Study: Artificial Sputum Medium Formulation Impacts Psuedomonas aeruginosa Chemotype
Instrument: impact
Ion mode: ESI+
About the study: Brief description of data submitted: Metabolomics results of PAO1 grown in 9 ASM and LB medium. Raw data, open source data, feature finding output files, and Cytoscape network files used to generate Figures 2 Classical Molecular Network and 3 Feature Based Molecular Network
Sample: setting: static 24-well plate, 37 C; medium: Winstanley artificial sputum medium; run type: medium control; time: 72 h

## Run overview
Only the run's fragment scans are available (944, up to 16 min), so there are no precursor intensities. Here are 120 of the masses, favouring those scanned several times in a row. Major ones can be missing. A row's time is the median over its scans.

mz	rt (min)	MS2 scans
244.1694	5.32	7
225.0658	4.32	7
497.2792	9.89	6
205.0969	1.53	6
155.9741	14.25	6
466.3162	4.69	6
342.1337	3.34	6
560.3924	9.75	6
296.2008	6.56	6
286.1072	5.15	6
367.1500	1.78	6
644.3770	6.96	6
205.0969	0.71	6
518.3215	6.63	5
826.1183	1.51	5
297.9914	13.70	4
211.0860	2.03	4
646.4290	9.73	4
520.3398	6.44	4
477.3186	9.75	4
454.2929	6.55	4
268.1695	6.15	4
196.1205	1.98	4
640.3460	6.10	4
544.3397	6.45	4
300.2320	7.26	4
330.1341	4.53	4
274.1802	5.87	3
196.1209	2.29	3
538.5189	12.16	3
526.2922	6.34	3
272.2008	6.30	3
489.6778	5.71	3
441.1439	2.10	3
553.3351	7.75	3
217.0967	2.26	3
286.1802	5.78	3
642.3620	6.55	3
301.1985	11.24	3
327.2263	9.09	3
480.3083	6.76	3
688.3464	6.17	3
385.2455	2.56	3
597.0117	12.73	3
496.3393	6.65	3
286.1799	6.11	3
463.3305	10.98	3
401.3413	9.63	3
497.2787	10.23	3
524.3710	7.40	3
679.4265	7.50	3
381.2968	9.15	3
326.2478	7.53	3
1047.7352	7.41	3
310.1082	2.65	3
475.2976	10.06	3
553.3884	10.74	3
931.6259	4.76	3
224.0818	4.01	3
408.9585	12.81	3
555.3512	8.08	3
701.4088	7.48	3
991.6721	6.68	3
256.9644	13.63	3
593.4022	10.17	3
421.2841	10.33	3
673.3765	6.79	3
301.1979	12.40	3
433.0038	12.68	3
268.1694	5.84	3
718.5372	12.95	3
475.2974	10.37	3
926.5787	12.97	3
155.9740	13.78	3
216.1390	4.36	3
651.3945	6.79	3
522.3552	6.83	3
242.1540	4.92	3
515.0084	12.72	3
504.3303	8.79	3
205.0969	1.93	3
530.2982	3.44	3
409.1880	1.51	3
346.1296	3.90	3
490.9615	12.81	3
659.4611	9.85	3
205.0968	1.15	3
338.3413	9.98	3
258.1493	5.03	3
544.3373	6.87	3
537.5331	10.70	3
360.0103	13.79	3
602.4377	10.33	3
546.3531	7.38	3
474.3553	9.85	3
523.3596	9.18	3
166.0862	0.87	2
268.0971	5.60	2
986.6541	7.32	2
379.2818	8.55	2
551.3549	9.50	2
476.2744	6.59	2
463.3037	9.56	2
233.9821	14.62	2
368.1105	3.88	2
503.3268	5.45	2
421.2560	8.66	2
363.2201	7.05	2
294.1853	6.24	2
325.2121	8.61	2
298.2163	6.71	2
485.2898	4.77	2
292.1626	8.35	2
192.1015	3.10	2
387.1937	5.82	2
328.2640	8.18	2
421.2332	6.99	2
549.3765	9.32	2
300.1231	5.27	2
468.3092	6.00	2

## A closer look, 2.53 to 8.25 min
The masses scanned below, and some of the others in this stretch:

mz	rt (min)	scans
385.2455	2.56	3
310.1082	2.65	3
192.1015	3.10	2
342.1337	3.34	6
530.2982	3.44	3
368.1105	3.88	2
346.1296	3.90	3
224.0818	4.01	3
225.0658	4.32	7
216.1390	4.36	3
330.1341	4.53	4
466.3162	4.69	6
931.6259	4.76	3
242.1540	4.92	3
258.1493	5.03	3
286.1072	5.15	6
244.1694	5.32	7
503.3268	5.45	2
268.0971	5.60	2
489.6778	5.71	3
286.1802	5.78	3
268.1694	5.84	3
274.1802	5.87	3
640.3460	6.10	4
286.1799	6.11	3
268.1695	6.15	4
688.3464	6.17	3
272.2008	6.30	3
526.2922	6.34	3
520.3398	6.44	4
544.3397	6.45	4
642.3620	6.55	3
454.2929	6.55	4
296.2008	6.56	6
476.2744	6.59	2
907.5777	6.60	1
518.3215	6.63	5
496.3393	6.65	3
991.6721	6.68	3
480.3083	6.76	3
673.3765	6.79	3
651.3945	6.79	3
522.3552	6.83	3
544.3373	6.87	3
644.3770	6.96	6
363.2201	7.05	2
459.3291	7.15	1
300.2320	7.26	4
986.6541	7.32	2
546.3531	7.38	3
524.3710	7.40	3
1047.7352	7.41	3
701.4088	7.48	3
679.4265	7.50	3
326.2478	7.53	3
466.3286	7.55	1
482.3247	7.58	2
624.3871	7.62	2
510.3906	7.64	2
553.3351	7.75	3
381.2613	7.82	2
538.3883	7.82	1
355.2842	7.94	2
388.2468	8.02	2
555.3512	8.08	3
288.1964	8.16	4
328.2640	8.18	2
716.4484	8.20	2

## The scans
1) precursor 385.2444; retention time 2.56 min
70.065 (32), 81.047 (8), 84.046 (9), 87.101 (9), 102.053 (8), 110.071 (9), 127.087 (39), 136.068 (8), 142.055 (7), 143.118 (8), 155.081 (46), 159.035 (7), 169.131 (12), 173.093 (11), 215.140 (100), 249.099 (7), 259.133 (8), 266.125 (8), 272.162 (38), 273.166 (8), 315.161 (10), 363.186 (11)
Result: C18H33N4O5+; most likely C18H32N4O5 as [M+H]+. No structure assigned. A better scan would help confirm this. Estimated probability 0.93.
Candidates for C18H32N4O5 [M+H]+, with the chance of each:
0.09 CC(C)CC(N)C(=O)NCC(=O)N1CCCC1C(=O)NC(C(=O)O)C(C)C (in silico)
0.07 CCC(C)C(N)C(=O)NCC(=O)N1CCCC1C(=O)NC(C(=O)O)C(C)C (in silico)
0.84 other
Fragment ions:
70.065: C4H8N+
110.071: C5H8N3+
127.087: C6H11N2O+
143.118: C7H15N2O+
155.081: C7H11N2O2+
259.133: C16H19O3+

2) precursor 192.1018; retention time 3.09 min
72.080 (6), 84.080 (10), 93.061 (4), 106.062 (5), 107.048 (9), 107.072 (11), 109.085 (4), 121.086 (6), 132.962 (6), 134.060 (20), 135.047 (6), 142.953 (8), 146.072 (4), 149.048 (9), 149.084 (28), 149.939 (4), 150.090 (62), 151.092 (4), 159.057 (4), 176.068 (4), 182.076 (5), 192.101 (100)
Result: The ion is C11H14NO2+. Estimated probability 0.98.
Fragment ions:
72.080: C4H10N+
84.080: C5H10N+
107.048: C7H7O+ loss of C4H7NO
134.060: C8H8NO+ loss of C3H6O
149.048: C8H7NO2+•
149.084: C9H11NO+•
150.090: C9H12NO+ loss of C2H2O
192.101: C11H14NO2+ (precursor)

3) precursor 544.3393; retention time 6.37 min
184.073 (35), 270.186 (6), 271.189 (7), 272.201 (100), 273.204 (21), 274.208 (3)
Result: The ion is C28H51NO7P+. Estimated probability 0.99.
Fragment ions:
184.073: C5H15NO4P+
270.186: C18H24NO+
271.189: C15H27O4+
272.201: C18H26NO+

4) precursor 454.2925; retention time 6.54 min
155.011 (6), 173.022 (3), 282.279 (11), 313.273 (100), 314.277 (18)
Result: Level 3: LPE 16:0 | C21H44NO7P | [M+H]+.
Fragment ions:
282.279: C18H36NO+
313.273: C19H37O3+

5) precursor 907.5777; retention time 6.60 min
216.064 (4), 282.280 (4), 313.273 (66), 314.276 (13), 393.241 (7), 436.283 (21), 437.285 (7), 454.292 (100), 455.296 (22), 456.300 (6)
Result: Comes out with scan 4, and together they fit one molecule, C21H44NO7P, as [M+H]+ there and [2M+H]+ here. That would make the ion C42H89N2O14P2+.
Fragment ions:
313.273: C19H37O3+

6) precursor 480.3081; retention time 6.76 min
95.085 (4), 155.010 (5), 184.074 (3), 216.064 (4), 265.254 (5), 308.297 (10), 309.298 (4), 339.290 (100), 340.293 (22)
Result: lysophosphatidylethanolamine; LPE 18:1; C23H46NO7P; [M+H]+.
Fragment ions:
155.010: C3H8O5P+
339.290: C21H39O3+

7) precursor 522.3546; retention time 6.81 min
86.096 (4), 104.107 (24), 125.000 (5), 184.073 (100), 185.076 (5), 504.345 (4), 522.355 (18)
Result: lysophosphatidylcholine; LPC 18:1; C26H52NO7P; [M+H]+.
Fragment ions:
86.096: C5H12N+
104.107: C5H14NO+
125.000: C2H6O4P+
184.073: C5H15NO4P+
522.355: C26H53NO7P+ (precursor)

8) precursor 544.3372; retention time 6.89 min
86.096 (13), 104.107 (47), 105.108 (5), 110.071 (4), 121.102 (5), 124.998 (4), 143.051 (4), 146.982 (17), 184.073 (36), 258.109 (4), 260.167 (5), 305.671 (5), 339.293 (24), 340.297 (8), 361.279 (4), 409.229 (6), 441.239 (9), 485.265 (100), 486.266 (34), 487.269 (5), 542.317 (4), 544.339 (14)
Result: Elutes with scan 7, and the two masses fit one molecule, C26H52NO7P, as [M+H]+ there and [M+Na]+ here. That would make the ion C26H52NNaO7P+.

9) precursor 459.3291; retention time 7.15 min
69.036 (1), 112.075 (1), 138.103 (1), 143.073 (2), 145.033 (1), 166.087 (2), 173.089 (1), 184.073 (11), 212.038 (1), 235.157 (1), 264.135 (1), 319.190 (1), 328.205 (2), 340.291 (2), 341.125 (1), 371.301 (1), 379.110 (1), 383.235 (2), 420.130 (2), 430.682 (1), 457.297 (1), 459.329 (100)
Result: No formula scored well. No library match.

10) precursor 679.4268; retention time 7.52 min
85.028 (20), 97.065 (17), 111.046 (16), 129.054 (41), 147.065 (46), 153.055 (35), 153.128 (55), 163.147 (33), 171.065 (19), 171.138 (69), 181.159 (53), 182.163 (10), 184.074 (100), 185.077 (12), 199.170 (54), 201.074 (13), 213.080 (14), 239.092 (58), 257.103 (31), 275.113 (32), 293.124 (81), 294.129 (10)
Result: Small ions: 129.054 C6H9O3+, 97.065 C6H9O+, 85.028 C4H5O2+. No formula scored well. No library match.

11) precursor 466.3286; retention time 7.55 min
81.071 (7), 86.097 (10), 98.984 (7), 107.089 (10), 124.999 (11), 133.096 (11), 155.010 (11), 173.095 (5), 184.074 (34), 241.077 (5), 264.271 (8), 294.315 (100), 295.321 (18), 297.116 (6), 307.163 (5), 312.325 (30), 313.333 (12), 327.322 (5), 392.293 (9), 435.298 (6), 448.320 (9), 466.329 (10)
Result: Likely the lipid LPE O-18:1 (C23H48NO6P, [M+H]+). Estimated probability 0.76.
Fragment ions:
81.071: C6H9+
86.097: C5H12N+
98.984: H4O4P+
124.999: C2H6O4P+
155.010: C3H8O5P+
173.095: C12H13O+
184.074: C5H15NO4P+
294.315: C20H40N+
312.325: C20H42NO+
466.329: C23H49NO6P+ (precursor)

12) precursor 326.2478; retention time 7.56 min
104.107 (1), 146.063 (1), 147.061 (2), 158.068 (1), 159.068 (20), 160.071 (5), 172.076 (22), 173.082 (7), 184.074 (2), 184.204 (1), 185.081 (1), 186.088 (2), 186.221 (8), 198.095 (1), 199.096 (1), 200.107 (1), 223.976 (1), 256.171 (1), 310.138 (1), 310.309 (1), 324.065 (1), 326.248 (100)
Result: The ion is C22H32NO+. A better scan would help confirm this. Estimated probability 0.93.
Candidates for C22H31NO [M+H]+, with the chance of each:
0.15 3-[(E)-dodec-1-enyl]-2-methyl-1H-quinolin-4-one, CCCCCCCCCCC=Cc1c(C)[nH]c2ccccc2c1=O
0.09 2-[(Z)-dodec-7-enyl]-1-methylquinolin-4-one, CCCCC=CCCCCCCc1cc(=O)c2ccccc2n1C
0.08 2-[(E)-tridec-4-enyl]-1H-quinolin-4-one, CCCCCCCCC=CCCCc1cc(=O)c2ccccc2[nH]1
0.04 2-[(Z)-dodec-5-enyl]-1-methylquinolin-4-one, CCCCCCC=CCCCCc1cc(=O)c2ccccc2n1C
0.64 other
Fragment ions:
159.068: C10H9NO+•
172.076: C11H10NO+
326.248: C22H32NO+ (precursor)

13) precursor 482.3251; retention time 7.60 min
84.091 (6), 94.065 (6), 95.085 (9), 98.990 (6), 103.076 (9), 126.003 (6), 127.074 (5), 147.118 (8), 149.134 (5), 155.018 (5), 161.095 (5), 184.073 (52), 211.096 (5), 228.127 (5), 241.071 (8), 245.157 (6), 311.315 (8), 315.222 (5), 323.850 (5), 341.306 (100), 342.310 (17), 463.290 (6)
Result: Precursor loses C2H8NO4P to 341.306. Small ions: 95.085 C7H11+, 94.065 C6H8N+. No formula scored well. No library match.

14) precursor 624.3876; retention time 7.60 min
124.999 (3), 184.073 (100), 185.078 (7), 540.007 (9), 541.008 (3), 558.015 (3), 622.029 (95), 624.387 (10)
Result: Tentatively the lipid PC 22:1;O2 (C30H58NO10P, [M+H]+). Estimated probability 0.71.
Fragment ions:
184.073: C5H15NO4P+
624.387: C30H59NO10P+ (precursor)

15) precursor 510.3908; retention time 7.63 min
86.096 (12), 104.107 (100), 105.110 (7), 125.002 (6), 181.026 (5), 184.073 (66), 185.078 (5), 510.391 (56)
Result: Likely the lipid LPC O-18:0 (C26H56NO6P, [M+H]+). Estimated probability 0.75.
Fragment ions:
86.096: C5H12N+
104.107: C5H14NO+
181.026: C5H10O5P+
184.073: C5H15NO4P+

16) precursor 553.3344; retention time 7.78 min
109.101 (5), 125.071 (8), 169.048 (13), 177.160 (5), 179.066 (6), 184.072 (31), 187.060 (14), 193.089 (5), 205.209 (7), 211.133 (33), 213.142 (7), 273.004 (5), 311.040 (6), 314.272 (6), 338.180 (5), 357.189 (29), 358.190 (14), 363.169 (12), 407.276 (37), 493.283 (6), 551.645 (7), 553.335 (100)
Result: Precursor loses C6H10O4 to 407.276. Small ions: 109.101 C8H13+. No formula scored well. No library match.

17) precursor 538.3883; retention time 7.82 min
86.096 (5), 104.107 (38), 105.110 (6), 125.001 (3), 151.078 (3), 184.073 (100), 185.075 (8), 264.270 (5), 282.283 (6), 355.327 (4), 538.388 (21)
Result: Lipid: LPC 19:0 (C27H56NO7P, [M+H]+).
Fragment ions:
86.096: C5H12N+
104.107: C5H14NO+
184.073: C5H15NO4P+
538.388: C27H57NO7P+ (precursor)

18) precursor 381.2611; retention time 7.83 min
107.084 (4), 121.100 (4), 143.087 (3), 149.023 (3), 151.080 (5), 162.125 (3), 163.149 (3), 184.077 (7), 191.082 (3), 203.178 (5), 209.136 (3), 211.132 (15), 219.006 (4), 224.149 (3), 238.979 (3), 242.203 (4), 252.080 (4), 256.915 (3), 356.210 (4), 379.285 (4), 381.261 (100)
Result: Tentative composition C20H38NaO5+. A better scan would help confirm this.

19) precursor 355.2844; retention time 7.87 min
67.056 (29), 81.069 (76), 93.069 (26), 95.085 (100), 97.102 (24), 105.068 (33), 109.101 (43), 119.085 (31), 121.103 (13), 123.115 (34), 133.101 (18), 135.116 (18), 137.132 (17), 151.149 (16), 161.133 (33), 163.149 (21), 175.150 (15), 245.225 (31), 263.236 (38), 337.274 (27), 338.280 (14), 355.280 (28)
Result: C21H39O4+; most likely C21H38O4 as [M+H]+. No structure assigned. Estimated probability 0.93.
Fragment ions:
81.069: C6H9+
93.069: C7H9+
95.085: C7H11+
109.101: C8H13+
119.085: C9H11+
133.101: C10H13+
135.116: C10H15+
137.132: C10H17+
161.133: C12H17+
245.225: C18H29+
263.236: C18H31O+ loss of C3H8O3
337.274: C21H37O3+ loss of H2O
355.280: C21H39O4+ (precursor)

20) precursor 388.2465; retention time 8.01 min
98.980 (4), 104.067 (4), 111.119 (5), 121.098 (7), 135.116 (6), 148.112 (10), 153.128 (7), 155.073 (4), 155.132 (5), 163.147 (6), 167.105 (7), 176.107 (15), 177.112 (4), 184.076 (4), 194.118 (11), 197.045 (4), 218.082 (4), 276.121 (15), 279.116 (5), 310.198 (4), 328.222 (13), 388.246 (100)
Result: Tentative composition C23H34NO4+. A better scan would help confirm this.

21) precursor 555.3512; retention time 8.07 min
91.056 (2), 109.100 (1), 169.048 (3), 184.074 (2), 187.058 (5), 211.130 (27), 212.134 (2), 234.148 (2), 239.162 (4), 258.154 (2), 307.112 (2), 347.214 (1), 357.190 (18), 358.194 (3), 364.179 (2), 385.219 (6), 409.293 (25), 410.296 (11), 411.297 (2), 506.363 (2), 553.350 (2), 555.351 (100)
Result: [M+Na]+ of C28H52O9; a weak lead is CCCCCCCCCC(CC(=O)O)OC(=O)CC(CCCCCCC)OC1OC(C)C(O)C(O)C1O or something close to it. A better scan would help confirm this. Estimated probability 0.51.
Candidates for C28H52O9 [M+Na]+, with the chance of each:
0.08 CCCCCCCCCC(CC(=O)O)OC(=O)CC(CCCCCCC)OC1OC(C)C(O)C(O)C1O
0.05 CCCCCCCCCC(CC(=O)OC(CCCCCCC)CC(=O)O)OC1OC(C)C(O)C(O)C1O
0.87 other
Fragment ions:
109.100: C8H13+
211.130: C10H20NaO3+
239.162: C12H24NaO3+
357.190: C18H29O7+
385.219: C18H34NaO7+
409.293: C24H41O5+
555.351: C28H52NaO9+ (precursor)

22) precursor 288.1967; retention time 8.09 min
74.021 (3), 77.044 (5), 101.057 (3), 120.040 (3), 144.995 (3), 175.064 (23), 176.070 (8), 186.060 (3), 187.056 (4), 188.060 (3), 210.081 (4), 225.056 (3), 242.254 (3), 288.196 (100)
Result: The ion is C18H26NO2+. A better scan would help confirm this.

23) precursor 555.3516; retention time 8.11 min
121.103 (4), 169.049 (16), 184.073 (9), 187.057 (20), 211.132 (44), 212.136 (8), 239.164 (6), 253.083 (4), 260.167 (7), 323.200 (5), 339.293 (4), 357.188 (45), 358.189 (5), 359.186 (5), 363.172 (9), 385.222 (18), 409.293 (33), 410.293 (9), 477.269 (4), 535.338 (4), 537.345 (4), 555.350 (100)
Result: [M+Na]+ of C28H52O9; a weak lead is CCCCCCCCCC(CC(=O)O)OC(=O)CC(CCCCCCC)OC1OC(C)C(O)C(O)C1O or something close to it. Estimated probability 0.51. Likely class: Fatty Acyls.
Candidates for C28H52O9 [M+Na]+, with the chance of each:
0.40 CCCCCCCCCC(CC(=O)O)OC(=O)CC(CCCCCCC)OC1OC(C)C(O)C(O)C1O
0.15 CCCCCCCCCC(CC(=O)OC(CCCCCCC)CC(=O)O)OC1OC(C)C(O)C(O)C1O
0.45 other
Fragment ions:
169.049: C8H9O4+
187.057: C6H12NaO5+
211.132: C12H19O3+
239.164: C14H23O3+
357.188: C16H30NaO7+
385.222: C20H33O7+
409.293: C22H42NaO5+
555.350: C28H52NaO9+ (precursor)

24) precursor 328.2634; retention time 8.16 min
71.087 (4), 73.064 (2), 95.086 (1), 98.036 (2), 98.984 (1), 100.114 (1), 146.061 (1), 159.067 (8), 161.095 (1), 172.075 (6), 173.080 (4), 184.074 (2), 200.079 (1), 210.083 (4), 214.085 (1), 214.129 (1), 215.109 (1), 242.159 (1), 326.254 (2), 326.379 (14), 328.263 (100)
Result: Tentative composition C22H34NO+.

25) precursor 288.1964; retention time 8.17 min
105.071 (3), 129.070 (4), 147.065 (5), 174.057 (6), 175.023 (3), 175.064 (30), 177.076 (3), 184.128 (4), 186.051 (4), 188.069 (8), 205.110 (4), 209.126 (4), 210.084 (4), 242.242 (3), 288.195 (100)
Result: The ion is C18H26NO2+. A better scan would help confirm this.

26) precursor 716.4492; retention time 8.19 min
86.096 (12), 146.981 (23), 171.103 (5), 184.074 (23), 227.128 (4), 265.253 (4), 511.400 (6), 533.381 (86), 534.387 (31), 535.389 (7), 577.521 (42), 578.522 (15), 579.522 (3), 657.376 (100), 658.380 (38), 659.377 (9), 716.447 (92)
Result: Tentative composition C35H68NNaO10P+. Estimated probability 0.55.
Fragment ions:
86.096: C5H12N+
146.981: C2H5NaO4P+
265.253: C18H33O+
716.447: C35H68NNaO10P+ (precursor)

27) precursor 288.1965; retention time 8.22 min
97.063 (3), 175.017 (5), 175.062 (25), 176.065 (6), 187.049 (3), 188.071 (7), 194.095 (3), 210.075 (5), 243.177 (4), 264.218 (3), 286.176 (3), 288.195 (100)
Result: The ion is C18H26NO2+. A better scan would help confirm this.

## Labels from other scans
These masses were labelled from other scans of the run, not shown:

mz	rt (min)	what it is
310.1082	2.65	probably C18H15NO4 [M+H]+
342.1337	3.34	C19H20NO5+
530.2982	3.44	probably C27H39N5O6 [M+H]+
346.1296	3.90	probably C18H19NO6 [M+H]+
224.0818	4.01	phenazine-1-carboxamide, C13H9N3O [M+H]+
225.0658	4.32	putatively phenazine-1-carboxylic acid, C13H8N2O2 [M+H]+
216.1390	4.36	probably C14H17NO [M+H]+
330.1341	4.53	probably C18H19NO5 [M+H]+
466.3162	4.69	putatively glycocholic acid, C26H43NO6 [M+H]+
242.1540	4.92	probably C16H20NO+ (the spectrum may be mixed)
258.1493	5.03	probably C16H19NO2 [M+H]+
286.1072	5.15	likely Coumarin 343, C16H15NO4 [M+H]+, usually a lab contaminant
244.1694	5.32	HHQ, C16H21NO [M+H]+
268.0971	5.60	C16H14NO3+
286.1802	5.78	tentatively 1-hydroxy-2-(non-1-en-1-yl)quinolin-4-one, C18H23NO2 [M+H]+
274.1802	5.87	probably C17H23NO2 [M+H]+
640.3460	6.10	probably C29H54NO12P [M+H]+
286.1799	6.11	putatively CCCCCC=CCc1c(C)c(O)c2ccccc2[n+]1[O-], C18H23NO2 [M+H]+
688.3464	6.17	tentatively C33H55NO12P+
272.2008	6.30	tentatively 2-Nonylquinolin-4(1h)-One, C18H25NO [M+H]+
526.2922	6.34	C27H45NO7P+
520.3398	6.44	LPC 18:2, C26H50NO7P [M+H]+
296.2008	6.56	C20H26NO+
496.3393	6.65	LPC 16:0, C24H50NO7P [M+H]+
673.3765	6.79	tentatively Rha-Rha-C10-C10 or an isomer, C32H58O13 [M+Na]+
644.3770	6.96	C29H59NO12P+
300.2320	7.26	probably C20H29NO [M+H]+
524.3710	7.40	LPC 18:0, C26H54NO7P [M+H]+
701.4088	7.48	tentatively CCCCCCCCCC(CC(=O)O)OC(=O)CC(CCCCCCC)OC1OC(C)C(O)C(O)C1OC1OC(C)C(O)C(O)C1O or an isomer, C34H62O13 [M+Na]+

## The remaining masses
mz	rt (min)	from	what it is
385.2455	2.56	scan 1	probably C18H32N4O5 [M+H]+
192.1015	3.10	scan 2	C11H14NO2+
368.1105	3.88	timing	probably [M+Na]+ of the molecule that gives 346.1296 (C18H19NO6)
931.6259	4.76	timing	probably [2M+H]+ of the molecule that gives 466.3162 (putatively glycocholic acid)
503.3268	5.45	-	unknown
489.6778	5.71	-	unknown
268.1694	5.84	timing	probably [M+H-H2O]+ of the molecule that gives 286.1802 (tentatively 1-hydroxy-2-(non-1-en-1-yl)quinolin-4-one)
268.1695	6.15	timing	probably [M+H-H2O]+ of the molecule that gives 286.1799 (putatively CCCCCC=CCc1c(C)c(O)c2ccccc2[n+]1[O-])
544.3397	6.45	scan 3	C28H51NO7P+
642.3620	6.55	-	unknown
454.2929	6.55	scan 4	LPE 16:0, C21H44NO7P [M+H]+
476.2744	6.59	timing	probably [M+Na]+ of the molecule that gives 454.2929 (LPE 16:0)
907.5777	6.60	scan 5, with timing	probably [2M+H]+ of the molecule that gives 454.2929 (LPE 16:0)
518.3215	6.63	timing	probably [M+Na]+ of the molecule that gives 496.3393 (LPC 16:0)
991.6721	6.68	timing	probably [2M+H]+ of the molecule that gives 496.3393 (LPC 16:0)
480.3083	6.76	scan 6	LPE 18:1, C23H46NO7P [M+H]+
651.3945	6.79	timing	probably [M+H]+ of the molecule that gives 673.3765 (tentatively Rha-Rha-C10-C10 or an isomer)
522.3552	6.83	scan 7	LPC 18:1, C26H52NO7P [M+H]+
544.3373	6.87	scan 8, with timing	probably [M+Na]+ of the molecule that gives 522.3552 (LPC 18:1)
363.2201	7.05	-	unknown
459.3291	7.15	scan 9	unknown
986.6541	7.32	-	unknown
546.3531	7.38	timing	probably [M+Na]+ of the molecule that gives 524.3710 (LPC 18:0)
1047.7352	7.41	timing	probably [2M+H]+ of the molecule that gives 524.3710 (LPC 18:0)
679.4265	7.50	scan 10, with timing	probably [M+H]+ of the molecule that gives 701.4088 (C34H62O13)
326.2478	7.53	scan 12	probably C22H32NO+
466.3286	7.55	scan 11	likely LPE O-18:1, C23H48NO6P [M+H]+
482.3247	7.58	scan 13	unknown
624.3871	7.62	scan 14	tentatively PC 22:1;O2, C30H58NO10P [M+H]+
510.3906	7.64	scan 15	likely LPC O-18:0, C26H56NO6P [M+H]+
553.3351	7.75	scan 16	unknown
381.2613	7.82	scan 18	tentatively C20H38NaO5+
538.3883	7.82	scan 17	LPC 19:0, C27H56NO7P [M+H]+
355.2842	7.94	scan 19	probably C21H38O4 [M+H]+
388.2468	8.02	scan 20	tentatively C23H34NO4+
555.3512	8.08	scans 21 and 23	tentatively CCCCCCCCCC(CC(=O)O)OC(=O)CC(CCCCCCC)OC1OC(C)C(O)C(O)C1O or an isomer, C28H52O9 [M+Na]+
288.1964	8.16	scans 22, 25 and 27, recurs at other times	probably C18H26NO2+ (perhaps background, or a peak's tail)
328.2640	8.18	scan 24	tentatively C22H34NO+
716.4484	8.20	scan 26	tentatively C35H68NNaO10P+

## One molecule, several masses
- At 3.90 min, 2 masses probably come from one molecule, C18H19NO6: 346.1296 [M+H]+ and 368.1105 [M+Na]+.
- At 4.69 min, 2 masses probably come from one molecule, putatively glycocholic acid (C26H43NO6): 466.3162 [M+H]+ and 931.6259 [2M+H]+.
- At 5.78 min, 2 masses probably come from one molecule, tentatively 1-hydroxy-2-(non-1-en-1-yl)quinolin-4-one (C18H23NO2): 286.1802 [M+H]+ and 268.1694 [M+H-H2O]+.
- At 6.11 min, 2 masses probably come from one molecule, putatively CCCCCC=CCc1c(C)c(O)c2ccccc2[n+]1[O-] (C18H23NO2): 286.1799 [M+H]+ and 268.1695 [M+H-H2O]+.
- At 6.55 min, 3 masses probably come from one molecule, LPE 16:0 (C21H44NO7P): 454.2929 [M+H]+, 476.2744 [M+Na]+ and 907.5777 [2M+H]+.
- At 6.65 min, 3 masses probably come from one molecule, LPC 16:0 (C24H50NO7P): 496.3393 [M+H]+, 518.3215 [M+Na]+ and 991.6721 [2M+H]+.
- At 6.79 min, 2 masses probably come from one molecule, tentatively Rha-Rha-C10-C10 or an isomer (C32H58O13): 673.3765 [M+Na]+ and 651.3945 [M+H]+.
- At 6.83 min, 2 masses probably come from one molecule, LPC 18:1 (C26H52NO7P): 522.3552 [M+H]+ and 544.3373 [M+Na]+.
- At 7.40 min, 3 masses probably come from one molecule, LPC 18:0 (C26H54NO7P): 524.3710 [M+H]+, 546.3531 [M+Na]+ and 1047.7352 [2M+H]+.
- At 7.48 min, 2 masses probably come from one molecule, tentatively CCCCCCCCCC(CC(=O)O)OC(=O)CC(CCCCCCC)OC1OC(C)C(O)C(O)C1OC1OC(C)C(O)C(O)C1O or an isomer (C34H62O13): 701.4088 [M+Na]+ and 679.4265 [M+H]+.